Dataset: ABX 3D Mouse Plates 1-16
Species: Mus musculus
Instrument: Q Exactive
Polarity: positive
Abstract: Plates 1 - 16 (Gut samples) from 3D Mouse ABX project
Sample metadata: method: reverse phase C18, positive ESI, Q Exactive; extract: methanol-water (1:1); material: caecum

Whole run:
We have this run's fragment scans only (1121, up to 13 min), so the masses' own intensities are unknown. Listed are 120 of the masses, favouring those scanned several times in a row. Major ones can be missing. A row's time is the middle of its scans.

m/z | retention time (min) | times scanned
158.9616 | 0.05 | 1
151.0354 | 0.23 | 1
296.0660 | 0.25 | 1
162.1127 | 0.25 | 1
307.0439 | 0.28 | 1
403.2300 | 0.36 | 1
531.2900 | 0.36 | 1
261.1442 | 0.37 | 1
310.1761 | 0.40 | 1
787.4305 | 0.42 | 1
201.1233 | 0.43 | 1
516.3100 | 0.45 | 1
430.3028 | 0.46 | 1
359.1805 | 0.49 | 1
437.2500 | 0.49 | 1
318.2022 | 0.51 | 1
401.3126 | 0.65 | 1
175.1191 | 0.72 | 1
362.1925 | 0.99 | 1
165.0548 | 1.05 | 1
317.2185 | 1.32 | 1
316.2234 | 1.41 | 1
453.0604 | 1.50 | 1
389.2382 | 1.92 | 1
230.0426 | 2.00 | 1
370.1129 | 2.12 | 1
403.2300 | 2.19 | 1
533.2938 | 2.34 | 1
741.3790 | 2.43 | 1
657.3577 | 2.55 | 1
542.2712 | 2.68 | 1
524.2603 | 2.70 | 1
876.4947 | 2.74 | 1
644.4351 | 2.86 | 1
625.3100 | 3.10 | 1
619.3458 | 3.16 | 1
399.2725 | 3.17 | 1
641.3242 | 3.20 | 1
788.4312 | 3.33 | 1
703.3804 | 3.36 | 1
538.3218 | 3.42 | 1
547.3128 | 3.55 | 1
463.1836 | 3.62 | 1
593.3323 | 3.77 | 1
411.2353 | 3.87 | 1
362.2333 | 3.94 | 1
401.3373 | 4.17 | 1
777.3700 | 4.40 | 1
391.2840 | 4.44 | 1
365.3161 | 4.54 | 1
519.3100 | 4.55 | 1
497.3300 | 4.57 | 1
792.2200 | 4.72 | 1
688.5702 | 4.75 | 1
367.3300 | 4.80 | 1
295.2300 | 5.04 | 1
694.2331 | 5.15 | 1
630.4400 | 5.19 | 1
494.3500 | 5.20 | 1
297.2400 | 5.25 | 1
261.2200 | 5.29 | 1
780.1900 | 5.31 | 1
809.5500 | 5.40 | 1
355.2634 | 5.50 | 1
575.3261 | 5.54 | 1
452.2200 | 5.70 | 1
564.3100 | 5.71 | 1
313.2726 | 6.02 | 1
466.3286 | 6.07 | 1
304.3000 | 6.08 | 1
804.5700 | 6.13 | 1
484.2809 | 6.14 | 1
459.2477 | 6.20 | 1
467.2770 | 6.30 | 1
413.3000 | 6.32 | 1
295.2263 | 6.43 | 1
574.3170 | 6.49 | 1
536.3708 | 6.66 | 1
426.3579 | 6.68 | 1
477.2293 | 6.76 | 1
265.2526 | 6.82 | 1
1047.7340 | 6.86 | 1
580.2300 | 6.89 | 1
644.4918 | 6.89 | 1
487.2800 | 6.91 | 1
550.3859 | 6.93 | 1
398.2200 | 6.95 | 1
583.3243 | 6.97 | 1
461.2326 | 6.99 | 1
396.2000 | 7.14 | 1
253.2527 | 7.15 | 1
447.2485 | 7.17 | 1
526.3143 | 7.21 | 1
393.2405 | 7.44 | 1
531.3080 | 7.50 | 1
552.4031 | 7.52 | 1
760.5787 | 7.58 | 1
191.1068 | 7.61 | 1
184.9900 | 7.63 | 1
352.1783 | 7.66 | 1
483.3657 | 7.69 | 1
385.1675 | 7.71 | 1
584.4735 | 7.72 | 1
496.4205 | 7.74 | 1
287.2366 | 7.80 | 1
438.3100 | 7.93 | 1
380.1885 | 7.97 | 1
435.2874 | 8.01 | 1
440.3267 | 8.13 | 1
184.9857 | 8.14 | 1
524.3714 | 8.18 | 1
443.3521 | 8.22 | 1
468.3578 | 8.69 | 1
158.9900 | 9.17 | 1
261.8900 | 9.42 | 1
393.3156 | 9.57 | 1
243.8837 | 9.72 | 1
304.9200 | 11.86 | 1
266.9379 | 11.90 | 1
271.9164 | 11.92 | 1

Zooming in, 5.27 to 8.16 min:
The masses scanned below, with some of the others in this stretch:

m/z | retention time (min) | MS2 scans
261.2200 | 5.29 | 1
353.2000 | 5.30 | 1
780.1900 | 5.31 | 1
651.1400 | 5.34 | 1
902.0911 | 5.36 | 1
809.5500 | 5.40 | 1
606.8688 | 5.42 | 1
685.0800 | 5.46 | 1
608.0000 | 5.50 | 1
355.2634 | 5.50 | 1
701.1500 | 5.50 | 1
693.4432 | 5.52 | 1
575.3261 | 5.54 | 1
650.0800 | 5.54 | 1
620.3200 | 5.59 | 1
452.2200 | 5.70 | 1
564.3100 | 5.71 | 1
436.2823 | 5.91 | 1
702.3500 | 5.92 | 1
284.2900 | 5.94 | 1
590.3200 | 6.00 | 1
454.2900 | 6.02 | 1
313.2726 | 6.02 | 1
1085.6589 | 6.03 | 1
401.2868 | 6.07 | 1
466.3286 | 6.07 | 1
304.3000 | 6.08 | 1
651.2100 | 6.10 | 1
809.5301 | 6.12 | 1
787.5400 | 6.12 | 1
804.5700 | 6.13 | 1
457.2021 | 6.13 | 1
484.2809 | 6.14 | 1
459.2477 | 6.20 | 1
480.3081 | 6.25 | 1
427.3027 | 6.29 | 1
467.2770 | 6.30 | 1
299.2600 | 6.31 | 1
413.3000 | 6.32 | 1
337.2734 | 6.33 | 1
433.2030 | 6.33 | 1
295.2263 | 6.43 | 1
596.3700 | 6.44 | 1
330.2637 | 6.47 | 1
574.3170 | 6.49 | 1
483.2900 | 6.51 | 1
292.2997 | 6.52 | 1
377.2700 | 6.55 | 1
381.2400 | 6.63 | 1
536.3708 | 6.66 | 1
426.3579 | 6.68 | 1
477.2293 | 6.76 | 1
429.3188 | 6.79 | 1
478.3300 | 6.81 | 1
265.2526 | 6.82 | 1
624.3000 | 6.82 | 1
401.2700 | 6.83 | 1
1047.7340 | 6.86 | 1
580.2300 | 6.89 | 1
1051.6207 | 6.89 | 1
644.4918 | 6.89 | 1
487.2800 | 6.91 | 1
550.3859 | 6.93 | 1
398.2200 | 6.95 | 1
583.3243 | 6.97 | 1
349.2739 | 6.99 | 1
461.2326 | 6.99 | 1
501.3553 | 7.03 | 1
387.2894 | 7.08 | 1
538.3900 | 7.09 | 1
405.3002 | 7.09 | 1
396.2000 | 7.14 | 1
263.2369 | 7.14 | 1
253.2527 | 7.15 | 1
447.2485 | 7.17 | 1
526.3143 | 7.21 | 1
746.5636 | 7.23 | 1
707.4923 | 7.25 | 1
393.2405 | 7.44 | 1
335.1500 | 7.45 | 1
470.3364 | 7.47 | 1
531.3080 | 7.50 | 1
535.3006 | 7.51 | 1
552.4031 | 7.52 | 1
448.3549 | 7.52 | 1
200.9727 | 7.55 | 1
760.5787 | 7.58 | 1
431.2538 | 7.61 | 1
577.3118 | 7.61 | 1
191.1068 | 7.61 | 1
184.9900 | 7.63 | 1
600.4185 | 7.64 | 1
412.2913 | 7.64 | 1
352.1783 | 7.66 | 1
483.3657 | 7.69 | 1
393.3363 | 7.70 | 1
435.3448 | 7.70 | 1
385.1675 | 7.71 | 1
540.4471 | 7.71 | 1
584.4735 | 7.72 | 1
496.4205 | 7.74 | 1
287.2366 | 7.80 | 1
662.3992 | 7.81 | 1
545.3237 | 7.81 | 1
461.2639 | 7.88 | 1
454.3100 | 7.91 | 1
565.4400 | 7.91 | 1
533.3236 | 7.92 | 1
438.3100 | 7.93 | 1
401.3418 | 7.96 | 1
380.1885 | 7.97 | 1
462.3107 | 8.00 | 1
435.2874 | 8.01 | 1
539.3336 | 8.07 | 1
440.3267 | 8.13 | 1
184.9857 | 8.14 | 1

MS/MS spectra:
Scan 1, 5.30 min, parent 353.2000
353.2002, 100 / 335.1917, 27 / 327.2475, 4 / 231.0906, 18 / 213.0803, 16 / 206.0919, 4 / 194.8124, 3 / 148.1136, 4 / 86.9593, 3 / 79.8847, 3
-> Likely metal adduct ion. (p = 0.64)

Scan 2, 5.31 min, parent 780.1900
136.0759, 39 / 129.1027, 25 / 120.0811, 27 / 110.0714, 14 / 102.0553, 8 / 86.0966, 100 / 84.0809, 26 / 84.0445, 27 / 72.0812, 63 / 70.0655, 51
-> By mass alone: 136.0759 C8H10NO+, 129.1027 C6H13N2O+, 120.0811 C8H10N+, 110.0714 C5H8N3+, 102.0553 C4H8NO2+, 86.0966 C5H12N+, 84.0809 C5H10N+, 84.0445 C4H6NO+, 72.0812 C4H10N+, 70.0655 C4H8N+.

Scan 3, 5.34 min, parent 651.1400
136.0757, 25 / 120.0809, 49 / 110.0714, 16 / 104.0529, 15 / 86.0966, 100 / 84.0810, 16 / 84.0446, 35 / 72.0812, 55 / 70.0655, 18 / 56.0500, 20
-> By mass alone: 136.0757 C8H10NO+, 120.0809 C8H10N+, 110.0714 C5H8N3+, 86.0966 C5H12N+, 84.0810 C5H10N+, 84.0446 C4H6NO+, 72.0812 C4H10N+, 70.0655 C4H8N+, 56.0500 C3H6N+.

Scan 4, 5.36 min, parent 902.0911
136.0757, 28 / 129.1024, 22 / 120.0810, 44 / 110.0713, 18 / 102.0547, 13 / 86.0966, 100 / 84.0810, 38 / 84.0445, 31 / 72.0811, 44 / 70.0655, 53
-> By mass alone: 136.0757 C8H10NO+, 129.1024 C6H13N2O+, 120.0810 C8H10N+, 110.0713 C5H8N3+, 102.0547 C4H8NO2+, 86.0966 C5H12N+, 84.0810 C5H10N+, 84.0445 C4H6NO+, 72.0811 C4H10N+, 70.0655 C4H8N+.

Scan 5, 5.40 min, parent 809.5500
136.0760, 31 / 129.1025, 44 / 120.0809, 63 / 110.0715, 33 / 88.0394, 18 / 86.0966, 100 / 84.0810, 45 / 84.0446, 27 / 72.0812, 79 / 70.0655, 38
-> By mass alone: 136.0760 C8H10NO+, 129.1025 C6H13N2O+, 120.0809 C8H10N+, 110.0715 C5H8N3+, 88.0394 C3H6NO2+, 86.0966 C5H12N+, 84.0810 C5H10N+, 84.0446 C4H6NO+, 72.0812 C4H10N+, 70.0655 C4H8N+.

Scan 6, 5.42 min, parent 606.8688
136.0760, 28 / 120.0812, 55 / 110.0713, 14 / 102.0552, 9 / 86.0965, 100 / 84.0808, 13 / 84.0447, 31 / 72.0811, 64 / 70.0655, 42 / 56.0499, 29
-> By mass alone: 136.0760 C8H10NO+, 120.0812 C8H10N+, 110.0713 C5H8N3+, 102.0552 C4H8NO2+, 86.0965 C5H12N+, 84.0808 C5H10N+, 84.0447 C4H6NO+, 72.0811 C4H10N+, 70.0655 C4H8N+, 56.0499 C3H6N+.

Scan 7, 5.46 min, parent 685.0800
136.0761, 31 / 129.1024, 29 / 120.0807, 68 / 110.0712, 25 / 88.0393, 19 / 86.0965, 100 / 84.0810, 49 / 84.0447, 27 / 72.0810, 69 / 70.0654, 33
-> By mass alone: 136.0761 C8H10NO+, 129.1024 C6H13N2O+, 120.0807 C8H10N+, 110.0712 C5H8N3+, 88.0393 C3H6NO2+, 86.0965 C5H12N+, 84.0810 C5H10N+, 84.0447 C4H6NO+, 72.0810 C4H10N+, 70.0654 C4H8N+.

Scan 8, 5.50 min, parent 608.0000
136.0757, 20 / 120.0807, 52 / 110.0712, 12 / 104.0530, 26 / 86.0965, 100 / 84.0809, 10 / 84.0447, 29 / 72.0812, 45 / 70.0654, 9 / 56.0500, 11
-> By mass alone: 136.0757 C8H10NO+, 120.0807 C8H10N+, 110.0712 C5H8N3+, 86.0965 C5H12N+, 84.0809 C5H10N+, 84.0447 C4H6NO+, 72.0812 C4H10N+, 70.0654 C4H8N+, 56.0500 C3H6N+.

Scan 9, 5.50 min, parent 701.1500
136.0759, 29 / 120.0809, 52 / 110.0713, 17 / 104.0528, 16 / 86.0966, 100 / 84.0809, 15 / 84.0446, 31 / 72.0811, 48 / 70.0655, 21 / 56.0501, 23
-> By mass alone: 136.0759 C8H10NO+, 120.0809 C8H10N+, 110.0713 C5H8N3+, 86.0966 C5H12N+, 84.0809 C5H10N+, 84.0446 C4H6NO+, 72.0811 C4H10N+, 70.0655 C4H8N+, 56.0501 C3H6N+.

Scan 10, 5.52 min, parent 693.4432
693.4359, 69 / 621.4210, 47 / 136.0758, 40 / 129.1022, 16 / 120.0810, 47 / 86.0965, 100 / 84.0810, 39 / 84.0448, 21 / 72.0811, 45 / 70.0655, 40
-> By mass alone: 136.0758 C8H10NO+, 129.1022 C6H13N2O+, 120.0810 C8H10N+, 86.0965 C5H12N+, 84.0810 C5H10N+, 84.0448 C4H6NO+, 72.0811 C4H10N+, 70.0655 C4H8N+. Candidate ion formulas, none certain: C36H61N4O9+ 0.09.

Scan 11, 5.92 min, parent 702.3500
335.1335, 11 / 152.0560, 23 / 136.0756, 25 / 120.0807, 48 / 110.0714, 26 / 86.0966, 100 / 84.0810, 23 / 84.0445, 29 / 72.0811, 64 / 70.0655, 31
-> Tentative composition C33H53N5NaO8S+. This scan alone may not settle the call. (p = 0.72).
Annotated peaks: 70.0655 C4H8N+; 72.0811 C4H10N+; 84.0445 C4H6NO+; 84.0810 C5H10N+; 86.0966 C5H12N+; 110.0714 C5H8N3+; 120.0807 C8H10N+; 136.0756 C8H10NO+

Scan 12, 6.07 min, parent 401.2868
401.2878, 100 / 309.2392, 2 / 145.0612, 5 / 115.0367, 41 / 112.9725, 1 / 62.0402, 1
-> Tentative composition C20H42NaO6+. This scan alone may not settle the call. (p = 0.72).
Annotated peaks: 115.0367 C3H8NaO3+; 309.2392 C17H34NaO3+; 401.2878 C20H42NaO6+ precursor

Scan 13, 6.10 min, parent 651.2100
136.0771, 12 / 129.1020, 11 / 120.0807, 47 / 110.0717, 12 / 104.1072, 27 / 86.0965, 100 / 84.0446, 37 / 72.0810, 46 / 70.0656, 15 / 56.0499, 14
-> By mass alone: 120.0807 C8H10N+, 104.1072 C5H14NO+, 86.0965 C5H12N+, 84.0446 C4H6NO+, 72.0810 C4H10N+, 70.0656 C4H8N+, 56.0499 C3H6N+.

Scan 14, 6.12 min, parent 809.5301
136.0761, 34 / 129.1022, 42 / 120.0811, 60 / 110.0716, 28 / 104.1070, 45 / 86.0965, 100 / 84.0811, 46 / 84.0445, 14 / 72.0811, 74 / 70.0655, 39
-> Tentative composition C46H78N2NaO4S2+. Another ion of the same compound would help confirm this. (p = 0.68).
Annotated peaks: 70.0655 C4H8N+; 72.0811 C4H10N+; 84.0445 C4H6NO+; 84.0811 C5H10N+; 86.0965 C5H12N+; 104.1070 C5H14NO+; 120.0811 C8H10N+; 129.1022 C6H13N2O+; 136.0761 C8H10NO+

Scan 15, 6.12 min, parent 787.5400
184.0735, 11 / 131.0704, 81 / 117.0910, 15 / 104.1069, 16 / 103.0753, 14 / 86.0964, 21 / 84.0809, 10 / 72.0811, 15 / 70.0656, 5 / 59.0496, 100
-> By mass alone: 131.0704 C6H11O3+, 117.0910 C6H13O2+, 104.1069 C5H14NO+, 103.0753 C5H11O2+, 86.0964 C5H12N+, 84.0809 C5H10N+, 72.0811 C4H10N+, 59.0496 C3H7O+.

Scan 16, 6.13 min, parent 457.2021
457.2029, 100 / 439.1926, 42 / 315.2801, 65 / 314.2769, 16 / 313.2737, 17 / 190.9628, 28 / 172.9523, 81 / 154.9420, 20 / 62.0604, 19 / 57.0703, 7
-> Mass differences fit H2O to 439.1926. By mass alone: 62.0604 C2H8NO+, 57.0703 C4H9+.

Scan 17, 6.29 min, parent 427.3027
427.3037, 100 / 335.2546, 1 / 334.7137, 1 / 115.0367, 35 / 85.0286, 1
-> Tentative composition C22H44NaO6+. (p = 0.84).
Annotated peaks: 115.0367 C3H8NaO3+; 427.3037 C22H44NaO6+ precursor

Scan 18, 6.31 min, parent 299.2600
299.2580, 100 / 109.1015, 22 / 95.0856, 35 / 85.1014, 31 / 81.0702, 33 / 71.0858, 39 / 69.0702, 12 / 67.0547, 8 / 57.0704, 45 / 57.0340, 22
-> By mass alone: 109.1015 C8H13+, 95.0856 C7H11+, 85.1014 C6H13+, 81.0702 C6H9+, 71.0858 C5H11+, 69.0702 C5H9+, 67.0547 C5H7+, 57.0704 C4H9+, 57.0340 C3H5O+.

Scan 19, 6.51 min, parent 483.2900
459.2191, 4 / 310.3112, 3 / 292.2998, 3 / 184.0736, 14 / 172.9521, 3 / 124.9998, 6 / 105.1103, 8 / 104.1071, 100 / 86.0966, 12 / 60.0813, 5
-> By mass alone: 104.1071 C5H14NO+, 86.0966 C5H12N+.

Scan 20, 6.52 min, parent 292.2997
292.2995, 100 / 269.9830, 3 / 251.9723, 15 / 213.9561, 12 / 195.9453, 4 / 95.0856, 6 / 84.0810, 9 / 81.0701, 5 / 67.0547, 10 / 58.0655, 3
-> Tentative composition C20H38N+. This scan alone may not settle the call. (p = 0.75).
Annotated peaks: 58.0655 C3H8N+; 67.0547 C5H7+; 81.0701 C6H9+; 84.0810 C5H10N+; 95.0856 C7H11+; 292.2995 C20H38N+ precursor

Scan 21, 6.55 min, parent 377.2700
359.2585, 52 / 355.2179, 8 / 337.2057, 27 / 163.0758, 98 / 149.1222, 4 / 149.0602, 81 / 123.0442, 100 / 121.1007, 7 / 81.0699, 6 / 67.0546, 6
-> Likely formula C23H36O4 ([M+H]+, ion C23H37O4+). (p = 0.88).
Annotated peaks: 67.0546 C5H7+; 81.0699 C6H9+; 121.1007 C9H13+; 123.0442 C7H7O2+; 149.0602 C9H9O2+; 163.0758 C10H11O2+; 359.2585 C23H35O3+

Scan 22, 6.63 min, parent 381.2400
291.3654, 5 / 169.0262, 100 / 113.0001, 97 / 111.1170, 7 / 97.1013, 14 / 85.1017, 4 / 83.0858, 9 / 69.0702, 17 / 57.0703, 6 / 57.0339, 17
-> Candidate ion formulas, none certain: C18H38O6P+ 0.71; C23H34NaO3+ 0.12. Top candidate: [M+H]+ of C18H37O6P. If C18H38O6P+: assigned ions: 169.0262 C4H10O5P+, 113.0001 CH6O4P+, 111.1170 C8H15+, 97.1013 C7H13+, 85.1017 C6H13+, 83.0858 C6H11+, 69.0702 C5H9+, 57.0703 C4H9+, 57.0339 C3H5O+.

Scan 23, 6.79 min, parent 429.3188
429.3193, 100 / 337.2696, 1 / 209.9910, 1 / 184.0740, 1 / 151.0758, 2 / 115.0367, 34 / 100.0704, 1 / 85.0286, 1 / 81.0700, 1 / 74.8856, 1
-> Likely formula C22H46O6 ([M+Na]+, ion C22H46NaO6+). (p = 0.75).
Annotated peaks: 115.0367 C3H8NaO3+; 151.0758 C9H11O2+; 429.3193 C22H46NaO6+ precursor

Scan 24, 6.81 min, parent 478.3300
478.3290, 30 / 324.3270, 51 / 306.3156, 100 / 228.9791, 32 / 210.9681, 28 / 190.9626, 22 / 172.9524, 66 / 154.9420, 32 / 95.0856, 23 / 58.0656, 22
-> A weak lead: LPC 16:0, C24H50NO7P, [M+H-H2O]+. This scan alone may not settle the call. (p = 0.66).
Annotated peaks: 58.0656 C3H8N+; 95.0856 C7H11+; 306.3156 C21H40N+; 324.3270 C21H42NO+; 478.3290 C24H49NO6P+ precursor

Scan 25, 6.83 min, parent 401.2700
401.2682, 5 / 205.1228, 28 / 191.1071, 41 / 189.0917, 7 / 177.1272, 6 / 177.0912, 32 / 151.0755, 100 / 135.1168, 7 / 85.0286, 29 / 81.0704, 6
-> [M+H]+ of C25H36O4; best candidate, uncertain: 11'-carboxy-gamma-tocotrienol, CC(=CCCC1(C)CCc2cc(O)c(C)c(C)c2O1)CCC=C(C)CCC(=O)O. (p = 0.50). Class: Prenol lipids.
Chance of each structure for C25H36O4 [M+H]+: 11'-carboxy-gamma-tocotrienol, CC(=CCCC1(C)CCc2cc(O)c(C)c(C)c2O1)CCC=C(C)CCC(=O)O: 50%; CCCOC(=O)C(C)=CCCC(C)=CCCC1(C)CCc2cc(O)cc(C)c2O1: 8%; something else: 42%
Annotated peaks: 81.0704 C6H9+; 85.0286 C4H5O2+; 135.1168 C10H15+; 151.0755 C9H11O2+; 177.0912 C11H13O2+; 177.1272 C12H17O+; 189.0917 C12H13O2+; 191.1071 C12H15O2+; 205.1228 C13H17O2+; 401.2682 C25H37O4+ precursor

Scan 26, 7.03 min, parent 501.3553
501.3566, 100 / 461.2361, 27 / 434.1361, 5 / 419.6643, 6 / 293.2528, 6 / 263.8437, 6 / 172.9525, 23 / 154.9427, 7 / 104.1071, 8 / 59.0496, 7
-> By mass alone: 104.1071 C5H14NO+, 59.0496 C3H7O+.

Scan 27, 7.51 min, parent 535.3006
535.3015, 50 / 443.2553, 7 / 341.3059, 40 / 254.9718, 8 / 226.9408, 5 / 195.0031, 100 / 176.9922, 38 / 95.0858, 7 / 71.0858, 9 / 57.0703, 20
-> Probably LPG 18:0, C24H49O9P, as [M+Na]+. (p = 0.90).
Annotated peaks: 57.0703 C4H9+; 71.0858 C5H11+; 95.0858 C7H11+; 176.9922 C3H7NaO5P+; 195.0031 C3H9NaO6P+; 341.3059 C21H41O3+; 535.3015 C24H49NaO9P+ precursor

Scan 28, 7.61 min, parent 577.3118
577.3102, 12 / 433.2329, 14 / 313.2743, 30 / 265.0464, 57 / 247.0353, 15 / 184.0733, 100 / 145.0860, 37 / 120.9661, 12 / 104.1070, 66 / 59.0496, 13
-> By mass alone: 145.0860 C7H13O3+, 104.1070 C5H14NO+, 59.0496 C3H7O+. Candidate ion formulas, none certain: C30H45N2O9+ 0.37.

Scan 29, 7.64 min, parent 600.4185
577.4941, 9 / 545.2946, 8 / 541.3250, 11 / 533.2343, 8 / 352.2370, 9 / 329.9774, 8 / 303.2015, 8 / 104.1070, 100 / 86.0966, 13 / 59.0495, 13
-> By mass alone: 104.1070 C5H14NO+, 86.0966 C5H12N+, 59.0495 C3H7O+.

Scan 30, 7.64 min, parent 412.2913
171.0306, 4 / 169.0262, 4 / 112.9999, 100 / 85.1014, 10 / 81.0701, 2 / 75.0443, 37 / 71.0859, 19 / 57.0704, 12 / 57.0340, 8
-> By mass alone: 85.1014 C6H13+, 75.0443 C3H7O2+, 71.0859 C5H11+, 57.0704 C4H9+, 57.0340 C3H5O+.

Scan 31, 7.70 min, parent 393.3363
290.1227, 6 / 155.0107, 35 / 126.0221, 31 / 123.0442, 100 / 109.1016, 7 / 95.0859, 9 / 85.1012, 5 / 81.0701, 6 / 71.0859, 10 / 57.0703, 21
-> Likely formula C25H44O3 ([M+H]+, ion C25H45O3+). (p = 0.82).
Chance of each structure for C25H44O3 [M+H]+: Miaolinolide, C=C1OC(=O)C(=CCCCCCCCCCCCCCCCCCCC)C1O: 6%; [3,4-di(nonoxy)phenyl]methanol, CCCCCCCCCOc1ccc(CO)cc1OCCCCCCCCC: 4%; something else: 90%
Annotated peaks: 57.0703 C4H9+; 71.0859 C5H11+; 81.0701 C6H9+; 85.1012 C6H13+; 95.0859 C7H11+; 109.1016 C8H13+; 123.0442 C7H7O2+

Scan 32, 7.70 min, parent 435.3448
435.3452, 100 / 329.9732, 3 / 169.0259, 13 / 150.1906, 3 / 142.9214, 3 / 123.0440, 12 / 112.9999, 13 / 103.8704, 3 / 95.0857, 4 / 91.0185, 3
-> Tentative composition C25H48NaO4+. Another ion of the same compound would help confirm this. (p = 0.52).
Annotated peaks: 95.0857 C7H11+; 123.0440 C7H7O2+; 435.3452 C25H48NaO4+ precursor

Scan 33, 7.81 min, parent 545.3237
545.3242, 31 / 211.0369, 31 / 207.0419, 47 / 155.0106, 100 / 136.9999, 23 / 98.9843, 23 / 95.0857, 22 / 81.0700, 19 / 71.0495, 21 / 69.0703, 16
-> By mass alone: 95.0857 C7H11+, 81.0700 C6H9+, 71.0495 C4H7O+, 69.0703 C5H9+.

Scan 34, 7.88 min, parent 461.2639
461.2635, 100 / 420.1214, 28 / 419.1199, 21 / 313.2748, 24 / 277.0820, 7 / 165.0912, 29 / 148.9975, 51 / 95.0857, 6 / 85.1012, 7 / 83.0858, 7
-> Likely formula C21H43O7P ([M+Na]+, ion C21H43NaO7P+). (p = 0.87). Class: Glycerophospholipids. This scan alone may not settle the call.
Chance of each structure for C21H43O7P [M+Na]+: CCCCCCCCCCCCCCCC(=O)OCC(O)COP(=O)(O)OCC: 31%; CCCCCCCCCCCCCCCC(=O)OCC(O)COP(=O)(OC)OC: 18%; something else: 51%
Annotated peaks: 83.0858 C6H11+; 85.1012 C6H13+; 95.0857 C7H11+; 148.9975 C2H7NaO4P+; 165.0912 C10H13O2+; 277.0820 C9H19NaO6P+; 313.2748 C19H37O3+; 461.2635 C21H43NaO7P+ precursor

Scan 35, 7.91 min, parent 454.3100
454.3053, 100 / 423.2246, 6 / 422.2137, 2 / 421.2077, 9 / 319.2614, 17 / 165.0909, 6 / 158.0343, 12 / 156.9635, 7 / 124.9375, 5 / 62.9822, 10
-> Not annotated.

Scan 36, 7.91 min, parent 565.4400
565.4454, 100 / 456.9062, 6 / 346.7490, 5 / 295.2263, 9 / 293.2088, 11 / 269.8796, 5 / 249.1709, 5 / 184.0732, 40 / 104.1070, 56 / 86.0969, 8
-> By mass alone: 104.1070 C5H14NO+, 86.0969 C5H12N+.

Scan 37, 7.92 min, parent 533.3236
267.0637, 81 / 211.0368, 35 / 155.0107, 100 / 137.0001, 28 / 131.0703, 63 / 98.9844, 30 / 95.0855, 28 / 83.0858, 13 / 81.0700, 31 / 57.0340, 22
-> Tentative composition C27H50O8P+. Another ion of the same compound would help confirm this. (p = 0.67).
Annotated peaks: 57.0340 C3H5O+; 81.0700 C6H9+; 83.0858 C6H11+; 95.0855 C7H11+; 98.9844 H4O4P+; 131.0703 C6H11O3+; 137.0001 C3H6O4P+; 155.0107 C3H8O5P+; 211.0368 C6H12O6P+; 267.0637 C9H16O7P+

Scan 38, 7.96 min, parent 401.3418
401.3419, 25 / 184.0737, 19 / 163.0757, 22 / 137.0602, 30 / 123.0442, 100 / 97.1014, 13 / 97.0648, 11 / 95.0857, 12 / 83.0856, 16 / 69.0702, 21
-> Tentative composition C27H45O2+. (p = 0.89). Class: Prenol lipids. This scan alone may not settle the call.
Chance of each structure for C27H44O2 [M+H]+: CC(=CCCC1(C)CCc2cc(O)cc(C)c2O1)CCCC(C)CCCC(C)C: 28%; something else: 72%
Annotated peaks: 69.0702 C5H9+; 83.0856 C6H11+; 95.0857 C7H11+; 97.0648 C6H9O+; 97.1014 C7H13+; 123.0442 C7H7O2+; 137.0602 C8H9O2+; 163.0757 C10H11O2+; 401.3419 C27H45O2+ precursor

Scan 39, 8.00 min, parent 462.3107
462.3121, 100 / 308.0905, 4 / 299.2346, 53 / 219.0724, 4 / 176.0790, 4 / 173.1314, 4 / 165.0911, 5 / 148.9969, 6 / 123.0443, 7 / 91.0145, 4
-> By mass alone: 123.0443 C7H7O2+.

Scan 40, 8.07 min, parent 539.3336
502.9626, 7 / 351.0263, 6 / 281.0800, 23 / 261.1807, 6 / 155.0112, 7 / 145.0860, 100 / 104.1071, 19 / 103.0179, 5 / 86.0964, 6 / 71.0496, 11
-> Tentative composition C26H52O9P+.
Annotated peaks: 71.0496 C4H7O+; 145.0860 C7H13O3+; 155.0112 C3H8O5P+

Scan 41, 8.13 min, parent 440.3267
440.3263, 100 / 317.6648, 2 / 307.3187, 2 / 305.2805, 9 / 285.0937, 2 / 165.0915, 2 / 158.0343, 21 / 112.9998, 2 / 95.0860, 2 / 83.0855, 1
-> By mass alone: 165.0915 C10H13O2+, 95.0860 C7H11+, 83.0855 C6H11+.

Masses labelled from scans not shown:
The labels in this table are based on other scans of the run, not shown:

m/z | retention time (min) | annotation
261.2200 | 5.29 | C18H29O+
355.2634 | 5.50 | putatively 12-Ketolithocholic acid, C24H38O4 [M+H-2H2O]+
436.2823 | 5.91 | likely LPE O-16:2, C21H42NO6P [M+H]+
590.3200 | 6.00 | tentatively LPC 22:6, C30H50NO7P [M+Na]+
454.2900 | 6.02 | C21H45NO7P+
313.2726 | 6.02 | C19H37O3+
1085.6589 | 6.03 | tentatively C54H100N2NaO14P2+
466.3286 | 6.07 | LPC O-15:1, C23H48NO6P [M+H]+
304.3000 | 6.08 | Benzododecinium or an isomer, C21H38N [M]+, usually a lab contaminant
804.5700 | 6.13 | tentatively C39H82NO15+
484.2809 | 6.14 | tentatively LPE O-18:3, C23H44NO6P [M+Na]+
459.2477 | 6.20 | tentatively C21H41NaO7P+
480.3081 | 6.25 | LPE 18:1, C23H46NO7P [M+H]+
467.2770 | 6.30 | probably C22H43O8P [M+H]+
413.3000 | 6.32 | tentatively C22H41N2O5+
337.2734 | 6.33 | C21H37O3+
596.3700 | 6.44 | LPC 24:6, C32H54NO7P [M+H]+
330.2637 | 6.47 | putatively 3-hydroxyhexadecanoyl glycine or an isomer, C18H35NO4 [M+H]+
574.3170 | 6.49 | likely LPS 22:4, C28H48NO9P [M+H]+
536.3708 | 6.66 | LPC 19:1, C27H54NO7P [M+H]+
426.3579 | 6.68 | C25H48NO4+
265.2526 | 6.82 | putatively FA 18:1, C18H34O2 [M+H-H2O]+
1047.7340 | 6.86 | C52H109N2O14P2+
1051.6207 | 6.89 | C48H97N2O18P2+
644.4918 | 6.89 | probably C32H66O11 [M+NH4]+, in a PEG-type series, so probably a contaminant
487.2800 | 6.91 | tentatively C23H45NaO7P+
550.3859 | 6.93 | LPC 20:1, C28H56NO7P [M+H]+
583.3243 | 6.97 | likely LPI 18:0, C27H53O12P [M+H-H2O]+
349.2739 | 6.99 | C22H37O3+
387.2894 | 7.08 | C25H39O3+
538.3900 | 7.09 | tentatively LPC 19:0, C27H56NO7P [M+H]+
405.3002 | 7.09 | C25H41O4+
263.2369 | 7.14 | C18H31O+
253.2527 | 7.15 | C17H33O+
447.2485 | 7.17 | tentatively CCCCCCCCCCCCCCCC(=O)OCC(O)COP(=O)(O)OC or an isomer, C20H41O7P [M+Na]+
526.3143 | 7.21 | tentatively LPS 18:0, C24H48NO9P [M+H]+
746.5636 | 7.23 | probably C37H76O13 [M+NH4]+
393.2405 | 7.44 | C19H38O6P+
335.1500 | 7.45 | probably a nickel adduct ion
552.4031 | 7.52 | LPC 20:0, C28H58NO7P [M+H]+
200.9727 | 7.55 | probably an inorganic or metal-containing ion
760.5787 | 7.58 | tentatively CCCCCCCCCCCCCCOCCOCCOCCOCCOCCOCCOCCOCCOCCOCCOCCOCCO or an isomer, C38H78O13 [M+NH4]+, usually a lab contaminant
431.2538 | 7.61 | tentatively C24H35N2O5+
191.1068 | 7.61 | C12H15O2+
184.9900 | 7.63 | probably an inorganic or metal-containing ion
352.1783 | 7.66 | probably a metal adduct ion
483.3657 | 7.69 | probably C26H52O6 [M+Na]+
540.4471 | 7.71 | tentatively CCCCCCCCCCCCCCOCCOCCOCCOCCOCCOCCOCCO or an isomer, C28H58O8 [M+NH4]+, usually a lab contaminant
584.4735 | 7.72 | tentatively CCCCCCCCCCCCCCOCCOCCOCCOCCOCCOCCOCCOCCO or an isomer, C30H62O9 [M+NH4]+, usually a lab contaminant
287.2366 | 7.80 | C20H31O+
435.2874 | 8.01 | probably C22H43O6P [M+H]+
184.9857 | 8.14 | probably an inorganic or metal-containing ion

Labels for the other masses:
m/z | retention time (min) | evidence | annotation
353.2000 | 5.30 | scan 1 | probably a metal adduct ion
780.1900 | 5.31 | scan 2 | unknown
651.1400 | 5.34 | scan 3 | unknown
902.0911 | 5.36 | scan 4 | unknown
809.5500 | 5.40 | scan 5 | unknown
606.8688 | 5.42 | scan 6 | unknown
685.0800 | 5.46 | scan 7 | unknown
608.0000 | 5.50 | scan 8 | unknown
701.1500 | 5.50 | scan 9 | unknown
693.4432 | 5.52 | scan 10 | unknown
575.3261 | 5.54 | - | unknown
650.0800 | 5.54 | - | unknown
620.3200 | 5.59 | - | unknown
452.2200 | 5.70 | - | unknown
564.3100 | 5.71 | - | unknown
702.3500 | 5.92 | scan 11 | tentatively C33H53N5NaO8S+
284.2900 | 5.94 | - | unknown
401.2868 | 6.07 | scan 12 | tentatively C20H42NaO6+
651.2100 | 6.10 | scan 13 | unknown
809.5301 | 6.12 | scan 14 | tentatively C46H78N2NaO4S2+
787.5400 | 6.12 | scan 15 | unknown
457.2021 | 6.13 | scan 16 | unknown
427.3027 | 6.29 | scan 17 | tentatively C22H44NaO6+
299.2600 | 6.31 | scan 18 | unknown
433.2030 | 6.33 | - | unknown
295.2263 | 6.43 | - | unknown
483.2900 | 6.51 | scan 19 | unknown
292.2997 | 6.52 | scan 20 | tentatively C20H38N+
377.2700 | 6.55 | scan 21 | probably C23H36O4 [M+H]+
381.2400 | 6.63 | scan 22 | unknown
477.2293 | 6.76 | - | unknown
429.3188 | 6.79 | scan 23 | probably C22H46O6 [M+Na]+
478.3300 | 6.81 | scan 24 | tentatively LPC 16:0, C24H50NO7P [M+H-H2O]+
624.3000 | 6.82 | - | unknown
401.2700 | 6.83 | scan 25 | tentatively 11'-carboxy-gamma-tocotrienol, C25H36O4 [M+H]+
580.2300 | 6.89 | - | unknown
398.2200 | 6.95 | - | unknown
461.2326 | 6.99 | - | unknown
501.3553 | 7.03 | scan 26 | unknown
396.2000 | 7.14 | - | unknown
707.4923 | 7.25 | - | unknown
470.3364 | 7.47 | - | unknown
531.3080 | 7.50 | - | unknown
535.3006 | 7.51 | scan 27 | likely LPG 18:0, C24H49O9P [M+Na]+
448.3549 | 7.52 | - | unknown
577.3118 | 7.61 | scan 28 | unknown
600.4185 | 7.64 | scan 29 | unknown
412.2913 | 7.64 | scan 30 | unknown
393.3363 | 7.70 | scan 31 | probably C25H44O3 [M+H]+
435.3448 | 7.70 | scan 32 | tentatively C25H48NaO4+
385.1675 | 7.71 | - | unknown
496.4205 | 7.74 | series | likely a PEG-type polymer or detergent, one of a series with steps of C2H4O
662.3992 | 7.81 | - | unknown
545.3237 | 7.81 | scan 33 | unknown
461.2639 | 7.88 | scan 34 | probably C21H43O7P [M+Na]+
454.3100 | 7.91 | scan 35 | unknown
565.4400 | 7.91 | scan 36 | unknown
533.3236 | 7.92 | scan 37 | tentatively C27H50O8P+
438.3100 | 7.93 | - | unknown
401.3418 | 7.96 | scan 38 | tentatively C27H45O2+
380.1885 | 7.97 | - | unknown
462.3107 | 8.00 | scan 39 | unknown
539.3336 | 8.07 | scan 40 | tentatively C26H52O9P+
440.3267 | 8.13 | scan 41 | unknown